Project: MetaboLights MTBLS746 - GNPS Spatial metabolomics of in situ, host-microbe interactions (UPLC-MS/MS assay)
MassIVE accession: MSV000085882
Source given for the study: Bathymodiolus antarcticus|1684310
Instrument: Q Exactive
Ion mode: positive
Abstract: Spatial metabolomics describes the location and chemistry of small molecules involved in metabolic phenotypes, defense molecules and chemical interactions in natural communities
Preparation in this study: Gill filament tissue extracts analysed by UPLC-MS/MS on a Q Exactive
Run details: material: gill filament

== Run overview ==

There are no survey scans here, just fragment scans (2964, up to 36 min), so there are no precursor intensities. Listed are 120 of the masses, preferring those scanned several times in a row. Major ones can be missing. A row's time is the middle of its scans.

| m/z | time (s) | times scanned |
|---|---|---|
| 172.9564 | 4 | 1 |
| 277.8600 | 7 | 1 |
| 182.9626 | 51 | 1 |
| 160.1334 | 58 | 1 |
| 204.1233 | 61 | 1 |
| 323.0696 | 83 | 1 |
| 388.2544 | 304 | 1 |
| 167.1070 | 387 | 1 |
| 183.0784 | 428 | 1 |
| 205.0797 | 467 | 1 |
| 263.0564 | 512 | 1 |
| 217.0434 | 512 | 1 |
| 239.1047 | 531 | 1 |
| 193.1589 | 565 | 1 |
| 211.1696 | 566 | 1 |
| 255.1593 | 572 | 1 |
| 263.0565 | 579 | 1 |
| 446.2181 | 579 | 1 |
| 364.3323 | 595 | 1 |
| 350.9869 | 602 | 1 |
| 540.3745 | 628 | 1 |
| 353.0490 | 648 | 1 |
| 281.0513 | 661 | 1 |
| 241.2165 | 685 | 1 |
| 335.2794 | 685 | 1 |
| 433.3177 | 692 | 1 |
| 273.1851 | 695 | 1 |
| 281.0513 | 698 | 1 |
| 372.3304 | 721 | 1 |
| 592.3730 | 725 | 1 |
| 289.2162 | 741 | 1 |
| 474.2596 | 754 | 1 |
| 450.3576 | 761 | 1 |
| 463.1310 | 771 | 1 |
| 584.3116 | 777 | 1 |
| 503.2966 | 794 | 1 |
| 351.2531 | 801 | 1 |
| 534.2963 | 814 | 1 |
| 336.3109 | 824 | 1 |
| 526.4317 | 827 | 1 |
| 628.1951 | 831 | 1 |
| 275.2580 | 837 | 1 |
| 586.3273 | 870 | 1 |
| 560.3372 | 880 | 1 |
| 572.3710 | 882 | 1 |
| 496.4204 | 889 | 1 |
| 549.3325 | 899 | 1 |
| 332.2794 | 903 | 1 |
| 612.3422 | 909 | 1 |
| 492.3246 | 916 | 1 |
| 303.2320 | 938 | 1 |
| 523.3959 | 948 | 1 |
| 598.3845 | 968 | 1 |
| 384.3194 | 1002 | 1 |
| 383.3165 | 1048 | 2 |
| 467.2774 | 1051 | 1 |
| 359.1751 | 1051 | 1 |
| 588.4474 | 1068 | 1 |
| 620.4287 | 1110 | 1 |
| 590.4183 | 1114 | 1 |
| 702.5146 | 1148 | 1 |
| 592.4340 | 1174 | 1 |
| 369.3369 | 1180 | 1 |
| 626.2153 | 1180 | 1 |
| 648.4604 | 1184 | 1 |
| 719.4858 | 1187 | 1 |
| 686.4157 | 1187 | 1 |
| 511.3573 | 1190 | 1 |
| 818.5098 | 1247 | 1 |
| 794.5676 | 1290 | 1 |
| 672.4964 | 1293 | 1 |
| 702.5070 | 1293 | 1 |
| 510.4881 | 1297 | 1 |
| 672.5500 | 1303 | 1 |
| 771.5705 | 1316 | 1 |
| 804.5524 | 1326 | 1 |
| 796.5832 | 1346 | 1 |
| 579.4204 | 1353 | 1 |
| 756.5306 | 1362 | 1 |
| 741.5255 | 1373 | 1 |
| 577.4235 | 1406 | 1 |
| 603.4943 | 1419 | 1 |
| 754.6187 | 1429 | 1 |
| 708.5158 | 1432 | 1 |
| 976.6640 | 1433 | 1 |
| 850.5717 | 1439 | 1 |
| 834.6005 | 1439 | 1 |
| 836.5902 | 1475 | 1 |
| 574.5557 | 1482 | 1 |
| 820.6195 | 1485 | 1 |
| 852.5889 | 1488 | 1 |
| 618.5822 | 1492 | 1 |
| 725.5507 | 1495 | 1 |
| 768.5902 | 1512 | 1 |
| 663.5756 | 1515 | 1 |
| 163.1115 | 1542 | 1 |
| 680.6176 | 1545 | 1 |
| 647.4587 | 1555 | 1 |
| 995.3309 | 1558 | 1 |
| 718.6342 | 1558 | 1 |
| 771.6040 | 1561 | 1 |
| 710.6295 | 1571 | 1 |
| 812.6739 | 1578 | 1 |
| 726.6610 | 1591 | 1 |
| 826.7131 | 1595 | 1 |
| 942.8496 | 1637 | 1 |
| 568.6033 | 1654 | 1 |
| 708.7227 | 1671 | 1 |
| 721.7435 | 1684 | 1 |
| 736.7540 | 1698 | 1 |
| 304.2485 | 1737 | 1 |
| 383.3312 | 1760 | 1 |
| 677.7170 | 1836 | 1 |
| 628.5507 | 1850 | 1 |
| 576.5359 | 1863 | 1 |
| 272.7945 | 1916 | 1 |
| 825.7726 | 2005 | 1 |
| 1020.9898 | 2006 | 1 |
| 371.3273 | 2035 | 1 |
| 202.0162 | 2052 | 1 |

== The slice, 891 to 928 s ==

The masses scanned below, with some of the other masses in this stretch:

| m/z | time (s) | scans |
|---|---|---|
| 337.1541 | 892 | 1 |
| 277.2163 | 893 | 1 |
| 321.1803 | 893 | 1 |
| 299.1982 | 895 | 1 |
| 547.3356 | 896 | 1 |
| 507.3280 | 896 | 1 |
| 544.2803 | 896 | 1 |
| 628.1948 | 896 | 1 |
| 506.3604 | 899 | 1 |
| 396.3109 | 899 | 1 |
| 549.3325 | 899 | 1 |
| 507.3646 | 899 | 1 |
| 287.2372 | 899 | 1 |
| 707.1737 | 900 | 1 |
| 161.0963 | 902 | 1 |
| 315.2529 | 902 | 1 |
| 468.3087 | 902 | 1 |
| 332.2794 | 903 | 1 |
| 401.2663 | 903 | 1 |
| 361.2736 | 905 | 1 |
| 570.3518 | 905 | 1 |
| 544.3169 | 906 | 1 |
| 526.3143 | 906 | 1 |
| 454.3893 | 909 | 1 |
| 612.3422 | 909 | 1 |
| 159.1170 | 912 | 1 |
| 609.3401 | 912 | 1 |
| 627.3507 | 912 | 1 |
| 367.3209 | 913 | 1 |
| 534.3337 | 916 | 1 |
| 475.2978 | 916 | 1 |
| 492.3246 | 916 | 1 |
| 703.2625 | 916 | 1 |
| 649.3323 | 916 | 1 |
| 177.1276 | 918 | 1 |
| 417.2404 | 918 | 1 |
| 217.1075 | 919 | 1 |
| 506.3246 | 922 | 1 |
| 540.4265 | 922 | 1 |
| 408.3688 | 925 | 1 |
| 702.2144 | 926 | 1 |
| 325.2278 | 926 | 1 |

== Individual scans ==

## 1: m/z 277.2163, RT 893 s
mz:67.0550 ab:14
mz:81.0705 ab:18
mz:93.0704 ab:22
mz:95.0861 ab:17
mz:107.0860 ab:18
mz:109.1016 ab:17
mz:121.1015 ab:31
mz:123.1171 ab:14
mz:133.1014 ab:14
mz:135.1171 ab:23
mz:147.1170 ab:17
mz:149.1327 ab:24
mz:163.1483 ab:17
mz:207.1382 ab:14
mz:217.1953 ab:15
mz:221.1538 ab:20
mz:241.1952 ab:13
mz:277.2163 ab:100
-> Composition C18H29O2+; not identified further. Confidence 1.00.
Assigned peaks: m/z 67.0550 C5H7+ | m/z 81.0705 C6H9+ | m/z 93.0704 C7H9+ | m/z 95.0861 C7H11+ | m/z 107.0860 C8H11+ | m/z 109.1016 C8H13+ | m/z 121.1015 C9H13+ | m/z 123.1171 C9H15+ | m/z 133.1014 C10H13+ | m/z 135.1171 C10H15+ | m/z 147.1170 C11H15+ | m/z 149.1327 C11H17+ | m/z 163.1483 C12H19+ | m/z 207.1382 C13H19O2+ (loss of C5H10) | m/z 217.1953 C16H25+ (loss of C2H4O2) | m/z 221.1538 C14H21O2+ (loss of C4H8) | m/z 241.1952 C18H25+ (loss of 2 H2O) | m/z 277.2163 C18H29O2+ precursor

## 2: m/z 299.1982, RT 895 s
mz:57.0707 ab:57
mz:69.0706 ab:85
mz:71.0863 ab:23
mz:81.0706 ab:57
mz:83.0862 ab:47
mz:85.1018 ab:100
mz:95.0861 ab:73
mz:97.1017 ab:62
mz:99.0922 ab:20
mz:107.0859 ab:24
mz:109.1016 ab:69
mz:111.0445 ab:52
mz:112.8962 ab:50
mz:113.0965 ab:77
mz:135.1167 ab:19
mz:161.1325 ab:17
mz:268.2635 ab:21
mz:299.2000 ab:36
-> Composition C18H28NaO2+; not identified further. Another ion of the same compound would help confirm this. Confidence 0.98.
Assigned peaks: m/z 57.0707 C4H9+ | m/z 69.0706 C5H9+ | m/z 71.0863 C5H11+ | m/z 81.0706 C6H9+ | m/z 83.0862 C6H11+ | m/z 85.1018 C6H13+ | m/z 95.0861 C7H11+ | m/z 97.1017 C7H13+ | m/z 107.0859 C8H11+ | m/z 109.1016 C8H13+ | m/z 111.0445 C6H7O2+ | m/z 113.0965 C7H13O+ | m/z 135.1167 C10H15+ | m/z 161.1325 C12H17+ | m/z 299.2000 C18H28NaO2+ precursor

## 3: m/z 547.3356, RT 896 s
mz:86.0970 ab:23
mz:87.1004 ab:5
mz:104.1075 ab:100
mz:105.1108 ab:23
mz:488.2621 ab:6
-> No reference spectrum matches. Ranked ion formulas (unconfirmed): C28H48N2NaO7+, score 0.31. Fragments with one fitting formula: 104.1075 C5H14NO+, 86.0970 C5H12N+. Often a marker: 104.1075 (choline); isomers are possible.

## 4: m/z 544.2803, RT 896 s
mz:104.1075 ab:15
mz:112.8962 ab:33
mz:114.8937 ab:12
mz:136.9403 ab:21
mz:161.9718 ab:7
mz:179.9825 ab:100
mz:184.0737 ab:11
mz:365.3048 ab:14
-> A weak lead: LPC 17:2, C25H48NO7P, [M+K]+. Confidence 0.57.
Assigned peaks: m/z 104.1075 C5H14NO+ | m/z 161.9718 C2H6KNO3P+ | m/z 179.9825 C2H8KNO4P+

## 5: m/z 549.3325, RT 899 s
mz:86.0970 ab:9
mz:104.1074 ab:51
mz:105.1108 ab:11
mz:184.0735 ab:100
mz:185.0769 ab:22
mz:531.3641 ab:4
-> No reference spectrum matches. No confident formula. Fragments with one fitting formula: 104.1074 C5H14NO+, 86.0970 C5H12N+. Often a marker: 104.1074 (choline); isomers are possible.

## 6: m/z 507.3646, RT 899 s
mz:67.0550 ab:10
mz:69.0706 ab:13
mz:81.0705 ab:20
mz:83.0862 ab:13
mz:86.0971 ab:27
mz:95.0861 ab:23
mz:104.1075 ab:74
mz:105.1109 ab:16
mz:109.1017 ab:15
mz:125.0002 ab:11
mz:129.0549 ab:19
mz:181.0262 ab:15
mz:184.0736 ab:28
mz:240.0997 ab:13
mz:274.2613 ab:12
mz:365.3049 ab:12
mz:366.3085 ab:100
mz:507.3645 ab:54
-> Tentative composition C26H53NO6P+. What was isolated is the M+1 isotope of that ion. Confidence 0.88.

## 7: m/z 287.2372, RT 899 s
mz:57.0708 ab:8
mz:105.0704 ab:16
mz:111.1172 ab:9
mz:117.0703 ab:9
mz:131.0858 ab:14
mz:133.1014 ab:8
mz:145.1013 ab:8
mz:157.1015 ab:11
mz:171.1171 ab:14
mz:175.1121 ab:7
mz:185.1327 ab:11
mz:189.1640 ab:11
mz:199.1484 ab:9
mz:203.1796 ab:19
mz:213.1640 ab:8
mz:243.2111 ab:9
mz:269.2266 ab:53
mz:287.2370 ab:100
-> Composition C20H31O+; not identified further. May be an in-source fragment. Confidence 1.00.
Assigned peaks: m/z 57.0708 C4H9+ | m/z 105.0704 C8H9+ | m/z 111.1172 C8H15+ | m/z 117.0703 C9H9+ | m/z 131.0858 C10H11+ | m/z 133.1014 C10H13+ | m/z 145.1013 C11H13+ | m/z 157.1015 C12H13+ | m/z 171.1171 C13H15+ | m/z 175.1121 C12H15O+ | m/z 185.1327 C14H17+ | m/z 189.1640 C14H21+ (loss of C6H10O) | m/z 199.1484 C15H19+ (loss of C5H12O) | m/z 203.1796 C15H23+ (loss of C5H8O) | m/z 213.1640 C16H21+ (loss of C4H10O) | m/z 243.2111 C18H27+ (loss of C2H4O) | m/z 269.2266 C20H29+ (loss of H2O) | m/z 287.2370 C20H31O+ precursor

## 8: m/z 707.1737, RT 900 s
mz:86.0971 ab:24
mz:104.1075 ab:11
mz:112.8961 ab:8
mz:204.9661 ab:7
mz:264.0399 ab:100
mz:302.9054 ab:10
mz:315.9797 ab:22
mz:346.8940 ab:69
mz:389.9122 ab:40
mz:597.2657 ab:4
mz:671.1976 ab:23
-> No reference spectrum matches. No confident formula. Precursor loses HCl to 671.1976. Fragments with one fitting formula: 104.1075 C5H14NO+, 86.0971 C5H12N+. Often a marker: 86.0971 (leucine or isoleucine immonium); isomers are possible.

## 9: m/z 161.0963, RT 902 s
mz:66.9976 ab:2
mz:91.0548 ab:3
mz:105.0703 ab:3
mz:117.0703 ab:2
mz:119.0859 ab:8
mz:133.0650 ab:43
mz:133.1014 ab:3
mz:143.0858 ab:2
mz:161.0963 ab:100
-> Composition C11H13O+; not identified further. Confidence 1.00.
Assigned peaks: m/z 91.0548 C7H7+ (loss of C4H6O) | m/z 105.0703 C8H9+ (loss of C3H4O) | m/z 117.0703 C9H9+ (loss of C2H4O) | m/z 119.0859 C9H11+ (loss of C2H2O) | m/z 133.0650 C9H9O+ (loss of C2H4) | m/z 133.1014 C10H13+ (loss of CO) | m/z 143.0858 C11H11+ (loss of H2O) | m/z 161.0963 C11H13O+ precursor

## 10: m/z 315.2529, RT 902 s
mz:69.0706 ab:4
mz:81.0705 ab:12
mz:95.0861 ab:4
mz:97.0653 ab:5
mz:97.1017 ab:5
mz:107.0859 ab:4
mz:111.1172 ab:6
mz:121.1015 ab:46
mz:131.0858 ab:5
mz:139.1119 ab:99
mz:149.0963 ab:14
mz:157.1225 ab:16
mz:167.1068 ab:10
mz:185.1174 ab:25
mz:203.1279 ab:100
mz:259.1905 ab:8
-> Level 2: Dibutyl sebacate | C18H34O4 | [M+H]+ | CCCCOC(=O)CCCCCCCCC(=O)OCCCC Isomers are not excluded. Belongs to Lipids and lipid-like molecules / Fatty Acyls.
Assigned peaks: m/z 69.0706 C5H9+ | m/z 81.0705 C6H9+ | m/z 95.0861 C7H11+ | m/z 97.0653 C6H9O+ | m/z 97.1017 C7H13+ | m/z 107.0859 C8H11+ | m/z 111.1172 C8H15+ | m/z 121.1015 C9H13+ | m/z 131.0858 C10H11+ | m/z 139.1119 C9H15O+ | m/z 149.0963 C10H13O+ | m/z 157.1225 C9H17O2+ from *CCCCC(=O)OCCCC | m/z 167.1068 C10H15O2+ | m/z 185.1174 C10H17O3+ | m/z 203.1279 C10H19O4+ | m/z 259.1905 C14H27O4+ from *OC(=O)CCCCCCCCC(=O)OCCCC

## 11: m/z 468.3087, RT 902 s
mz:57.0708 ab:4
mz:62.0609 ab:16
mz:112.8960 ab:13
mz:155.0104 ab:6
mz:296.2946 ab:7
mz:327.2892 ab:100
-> Level 3: LPE 17:0 | C22H46NO7P | [M+H]+.
Assigned peaks: m/z 57.0708 C4H9+ | m/z 62.0609 C2H8NO+ | m/z 155.0104 C3H8O5P+

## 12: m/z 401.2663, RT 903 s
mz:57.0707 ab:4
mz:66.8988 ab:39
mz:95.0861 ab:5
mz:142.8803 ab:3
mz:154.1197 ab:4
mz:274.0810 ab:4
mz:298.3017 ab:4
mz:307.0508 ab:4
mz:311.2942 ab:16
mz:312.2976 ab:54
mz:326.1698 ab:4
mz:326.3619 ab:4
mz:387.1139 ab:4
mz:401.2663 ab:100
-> Composition C23H38NaO4+; not identified further. Another ion of the same compound would help confirm this. Some main peaks are unassigned, so the spectrum may be mixed.

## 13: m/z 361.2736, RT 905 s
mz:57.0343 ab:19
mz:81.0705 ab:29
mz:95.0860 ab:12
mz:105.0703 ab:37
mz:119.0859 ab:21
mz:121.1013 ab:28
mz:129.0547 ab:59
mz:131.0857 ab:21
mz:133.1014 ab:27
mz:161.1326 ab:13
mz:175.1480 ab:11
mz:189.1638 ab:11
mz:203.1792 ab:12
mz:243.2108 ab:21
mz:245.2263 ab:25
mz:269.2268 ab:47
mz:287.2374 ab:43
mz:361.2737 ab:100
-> A weak lead: MG 20:4, C23H38O4, [M+H-H2O]+. Confidence 0.69.
Assigned peaks: m/z 57.0343 C3H5O+ | m/z 81.0705 C6H9+ | m/z 95.0860 C7H11+ | m/z 105.0703 C8H9+ | m/z 119.0859 C9H11+ | m/z 121.1013 C9H13+ | m/z 129.0547 C6H9O3+ | m/z 131.0857 C10H11+ | m/z 133.1014 C10H13+ | m/z 161.1326 C12H17+ | m/z 175.1480 C13H19+ | m/z 189.1638 C14H21+ | m/z 203.1792 C15H23+ | m/z 243.2108 C18H27+ | m/z 269.2268 C20H29+ (loss of C3H8O3) | m/z 287.2374 C20H31O+ (loss of C3H6O2) | m/z 361.2737 C23H37O3+ precursor

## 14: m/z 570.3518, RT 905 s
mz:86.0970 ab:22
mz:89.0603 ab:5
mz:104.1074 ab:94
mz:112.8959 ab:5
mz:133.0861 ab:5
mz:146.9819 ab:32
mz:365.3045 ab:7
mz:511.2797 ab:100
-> A weak lead: LPC 20:2, C28H54NO7P, [M+Na]+. Confidence 0.54.
Assigned peaks: m/z 86.0970 C5H12N+ | m/z 104.1074 C5H14NO+ | m/z 146.9819 C2H5NaO4P+ | m/z 365.3045 C21H42NaO3+ | m/z 511.2797 C25H45NaO7P+ (loss of C3H9N)

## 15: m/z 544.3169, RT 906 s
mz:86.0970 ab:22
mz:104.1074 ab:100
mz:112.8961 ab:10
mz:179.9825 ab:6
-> A weak lead: LPC O-18:2, C26H52NO6P, [M+K]+. Another ion of the same compound would help confirm this. Confidence 0.62.
Assigned peaks: m/z 86.0970 C5H12N+ | m/z 104.1074 C5H14NO+ | m/z 179.9825 C2H8KNO4P+

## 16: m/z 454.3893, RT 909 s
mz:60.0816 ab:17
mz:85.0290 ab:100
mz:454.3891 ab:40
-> [M+H]+ of CAR 20:1, C27H51NO4 (rule-based lipid annotation). The chain is known only by its carbons and double bonds.
Assigned peaks: m/z 60.0816 C3H10N+ | m/z 85.0290 C4H5O2+ | m/z 454.3891 C27H52NO4+ precursor

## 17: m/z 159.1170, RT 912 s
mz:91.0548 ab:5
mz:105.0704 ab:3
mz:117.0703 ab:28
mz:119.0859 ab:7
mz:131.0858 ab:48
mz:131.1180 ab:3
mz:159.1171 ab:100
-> Composition C12H15+; not identified further. May be an in-source fragment. Confidence 1.00.
Assigned peaks: m/z 91.0548 C7H7+ (loss of C5H8) | m/z 105.0704 C8H9+ (loss of C4H6) | m/z 117.0703 C9H9+ (loss of C3H6) | m/z 119.0859 C9H11+ (loss of C3H4) | m/z 131.0858 C10H11+ (loss of C2H4) | m/z 159.1171 C12H15+ precursor

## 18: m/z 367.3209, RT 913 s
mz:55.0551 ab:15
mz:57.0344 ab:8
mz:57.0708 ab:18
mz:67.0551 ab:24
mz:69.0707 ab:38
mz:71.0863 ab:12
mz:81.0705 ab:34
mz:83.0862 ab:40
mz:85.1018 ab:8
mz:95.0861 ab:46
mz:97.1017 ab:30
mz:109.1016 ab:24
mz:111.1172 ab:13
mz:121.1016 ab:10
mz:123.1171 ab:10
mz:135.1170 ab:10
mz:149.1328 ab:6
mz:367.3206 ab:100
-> Composition C23H43O3+; not identified further. Confidence 1.00. Likely class: Glycerolipids.
Assigned peaks: m/z 55.0551 C4H7+ | m/z 57.0344 C3H5O+ | m/z 57.0708 C4H9+ | m/z 67.0551 C5H7+ | m/z 69.0707 C5H9+ | m/z 71.0863 C5H11+ | m/z 81.0705 C6H9+ | m/z 83.0862 C6H11+ | m/z 85.1018 C6H13+ | m/z 95.0861 C7H11+ | m/z 97.1017 C7H13+ | m/z 109.1016 C8H13+ | m/z 111.1172 C8H15+ | m/z 121.1016 C9H13+ | m/z 123.1171 C9H15+ | m/z 135.1170 C10H15+ | m/z 149.1328 C11H17+ | m/z 367.3206 C23H43O3+ precursor

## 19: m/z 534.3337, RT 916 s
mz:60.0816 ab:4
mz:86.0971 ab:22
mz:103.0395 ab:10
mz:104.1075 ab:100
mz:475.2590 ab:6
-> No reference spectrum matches. No confident formula. Fragments with one fitting formula: 104.1075 C5H14NO+, 103.0395 C4H7O3+, 86.0971 C5H12N+. Often a marker: 104.1075 (choline), 86.0971 (leucine or isoleucine immonium); isomers are possible.

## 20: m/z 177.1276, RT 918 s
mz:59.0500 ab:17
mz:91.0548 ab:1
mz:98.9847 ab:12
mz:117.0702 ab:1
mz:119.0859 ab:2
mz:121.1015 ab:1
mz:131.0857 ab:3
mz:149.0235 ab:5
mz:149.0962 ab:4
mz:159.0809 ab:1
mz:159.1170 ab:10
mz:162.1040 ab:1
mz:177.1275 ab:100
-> Composition C12H17O+; not identified further. Confidence 0.98.
Assigned peaks: m/z 59.0500 C3H7O+ | m/z 91.0548 C7H7+ (loss of C5H10O) | m/z 117.0702 C9H9+ (loss of C3H8O) | m/z 119.0859 C9H11+ (loss of C3H6O) | m/z 121.1015 C9H13+ (loss of C3H4O) | m/z 131.0857 C10H11+ (loss of C2H6O) | m/z 149.0962 C10H13O+ (loss of C2H4) | m/z 159.1170 C12H15+ (loss of H2O) | m/z 177.1275 C12H17O+ precursor

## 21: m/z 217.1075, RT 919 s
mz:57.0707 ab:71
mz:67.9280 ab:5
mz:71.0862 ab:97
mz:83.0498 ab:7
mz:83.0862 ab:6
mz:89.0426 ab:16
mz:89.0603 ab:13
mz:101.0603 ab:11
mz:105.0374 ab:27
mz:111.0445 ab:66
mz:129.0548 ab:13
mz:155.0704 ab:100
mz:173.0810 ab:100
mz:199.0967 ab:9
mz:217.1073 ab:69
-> Tentative composition C10H17O5+. Confidence 0.59.
Assigned peaks: m/z 57.0707 C4H9+ | m/z 71.0862 C5H11+ | m/z 83.0498 C5H7O+ | m/z 83.0862 C6H11+ | m/z 89.0603 C4H9O2+ | m/z 101.0603 C5H9O2+ | m/z 111.0445 C6H7O2+ | m/z 129.0548 C6H9O3+ (loss of C4H8O2) | m/z 155.0704 C8H11O3+ (loss of C2H6O2) | m/z 173.0810 C8H13O4+ (loss of C2H4O) | m/z 199.0967 C10H15O4+ (loss of H2O) | m/z 217.1073 C10H17O5+ precursor

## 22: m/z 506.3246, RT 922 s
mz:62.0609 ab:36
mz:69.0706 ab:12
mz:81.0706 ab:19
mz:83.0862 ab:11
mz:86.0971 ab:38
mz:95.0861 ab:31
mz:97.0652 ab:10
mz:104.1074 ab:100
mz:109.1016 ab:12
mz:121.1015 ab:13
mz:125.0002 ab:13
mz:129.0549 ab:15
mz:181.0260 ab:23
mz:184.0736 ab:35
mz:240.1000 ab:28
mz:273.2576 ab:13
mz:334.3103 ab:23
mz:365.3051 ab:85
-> Composition C25H49NO7P+; not identified further. Confidence 1.00. Likely class: Glycerophospholipids.
Assigned peaks: m/z 62.0609 C2H8NO+ | m/z 69.0706 C5H9+ | m/z 81.0706 C6H9+ | m/z 83.0862 C6H11+ | m/z 86.0971 C5H12N+ | m/z 95.0861 C7H11+ | m/z 97.0652 C6H9O+ | m/z 104.1074 C5H14NO+ | m/z 109.1016 C8H13+ | m/z 121.1015 C9H13+ | m/z 125.0002 C2H6O4P+ | m/z 129.0549 C6H9O3+ | m/z 181.0260 C5H10O5P+ | m/z 184.0736 C5H15NO4P+ | m/z 240.1000 C8H19NO5P+

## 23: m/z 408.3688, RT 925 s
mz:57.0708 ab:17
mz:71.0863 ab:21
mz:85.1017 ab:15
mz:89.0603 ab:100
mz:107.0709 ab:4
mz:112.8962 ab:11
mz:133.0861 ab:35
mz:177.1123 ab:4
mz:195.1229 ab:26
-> [M+NH4]+ of C22H46O5; a weak lead is 2-[2-[2-(2-tetradecoxyethoxy)ethoxy]ethoxy]ethanol, CCCCCCCCCCCCCCOCCOCCOCCOCCO or something close to it. Confidence 0.62. Likely class: Organooxygen compounds.
Assigned peaks: m/z 57.0708 C4H9+ | m/z 71.0863 C5H11+ | m/z 85.1017 C6H13+ | m/z 107.0709 C4H11O3+ | m/z 195.1229 C8H19O5+

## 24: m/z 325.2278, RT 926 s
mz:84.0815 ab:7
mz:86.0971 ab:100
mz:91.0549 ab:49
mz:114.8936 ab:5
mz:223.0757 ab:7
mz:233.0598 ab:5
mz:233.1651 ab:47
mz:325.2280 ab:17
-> [M]+ of Denatonium (C21H29N2O); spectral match. CC[N+](CC)(CC(=O)Nc1c(C)cccc1C)Cc1ccccc1 Stereochemistry is not determined. (Carboxylic acids and derivatives).
Assigned peaks: m/z 84.0815 C5H10N+ | m/z 86.0971 C5H12N+ | m/z 91.0549 C7H7+ benzyl/tropylium | m/z 233.1651 C14H21N2O+ (loss of C7H8) | m/z 325.2280 C21H29N2O+ precursor

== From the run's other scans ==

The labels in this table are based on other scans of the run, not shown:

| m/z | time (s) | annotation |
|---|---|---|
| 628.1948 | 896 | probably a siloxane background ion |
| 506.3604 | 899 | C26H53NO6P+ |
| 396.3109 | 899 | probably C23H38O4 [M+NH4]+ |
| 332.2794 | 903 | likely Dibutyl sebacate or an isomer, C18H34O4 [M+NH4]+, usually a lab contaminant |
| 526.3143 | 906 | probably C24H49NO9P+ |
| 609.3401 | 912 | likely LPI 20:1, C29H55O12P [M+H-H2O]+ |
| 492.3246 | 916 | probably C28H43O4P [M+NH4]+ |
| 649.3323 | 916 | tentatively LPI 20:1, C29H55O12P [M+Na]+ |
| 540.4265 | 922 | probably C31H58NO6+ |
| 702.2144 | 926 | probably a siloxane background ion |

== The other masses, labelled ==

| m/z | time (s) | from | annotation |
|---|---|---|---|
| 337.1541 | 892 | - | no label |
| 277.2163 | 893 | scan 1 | C18H29O2+ |
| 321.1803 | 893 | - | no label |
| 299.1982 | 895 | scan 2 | probably C18H28NaO2+ |
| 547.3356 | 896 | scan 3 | no label |
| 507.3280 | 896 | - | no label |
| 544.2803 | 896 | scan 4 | tentatively LPC 17:2, C25H48NO7P [M+K]+ |
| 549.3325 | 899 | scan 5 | no label |
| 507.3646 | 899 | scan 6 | perhaps an isotope peak of C26H53NO6P+ |
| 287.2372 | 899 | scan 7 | C20H31O+ |
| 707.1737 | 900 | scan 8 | no label |
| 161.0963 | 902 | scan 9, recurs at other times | C11H13O+ (perhaps background, or a peak's tail) |
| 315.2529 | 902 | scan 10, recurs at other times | putatively Dibutyl sebacate, C18H34O4 [M+H]+, usually a lab contaminant (perhaps background, or a peak's tail) |
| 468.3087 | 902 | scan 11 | LPE 17:0, C22H46NO7P [M+H]+ |
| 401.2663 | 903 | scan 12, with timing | probably [M+Na]+ of the molecule that gives 396.3109 (C23H38O4) |
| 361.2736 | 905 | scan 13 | tentatively MG 20:4, C23H38O4 [M+H-H2O]+ |
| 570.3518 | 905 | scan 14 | tentatively LPC 20:2, C28H54NO7P [M+Na]+ |
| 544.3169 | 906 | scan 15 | tentatively LPC O-18:2, C26H52NO6P [M+K]+ |
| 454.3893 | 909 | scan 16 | CAR 20:1, C27H51NO4 [M+H]+ |
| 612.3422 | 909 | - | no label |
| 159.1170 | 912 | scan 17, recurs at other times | C12H15+ (perhaps background, or a peak's tail) |
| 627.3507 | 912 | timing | probably [M+H]+ of the molecule that gives 609.3401 (likely LPI 20:1) |
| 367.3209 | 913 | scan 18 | C23H43O3+ |
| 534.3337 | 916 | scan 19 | no label |
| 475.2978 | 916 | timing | probably [M+H]+ of the molecule that gives 492.3246 (C28H43O4P) |
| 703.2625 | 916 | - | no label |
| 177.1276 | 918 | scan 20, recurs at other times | C12H17O+ (perhaps background, or a peak's tail) |
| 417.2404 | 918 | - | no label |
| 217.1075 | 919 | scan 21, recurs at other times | tentatively C10H17O5+ (perhaps background, or a peak's tail) |
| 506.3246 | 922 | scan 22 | C25H49NO7P+ |
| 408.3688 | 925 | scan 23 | tentatively 2-[2-[2-(2-tetradecoxyethoxy)ethoxy]ethoxy]ethanol or an isomer, C22H46O5 [M+NH4]+, usually a lab contaminant |
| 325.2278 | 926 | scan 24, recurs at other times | putatively Denatonium, C21H29N2O [M]+, usually a lab contaminant (perhaps background, or a peak's tail) |

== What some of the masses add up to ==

- At 899 s, 2 masses probably come from one molecule, C23H38O4: 396.3109 [M+NH4]+ and 401.2663 [M+Na]+.
- At 912 s, 2 masses probably come from one molecule, likely LPI 20:1 (C29H55O12P): 609.3401 [M+H-H2O]+ and 627.3507 [M+H]+.
- At 916 s, 2 masses probably come from one molecule, C28H43O4P: 492.3246 [M+NH4]+ and 475.2978 [M+H]+.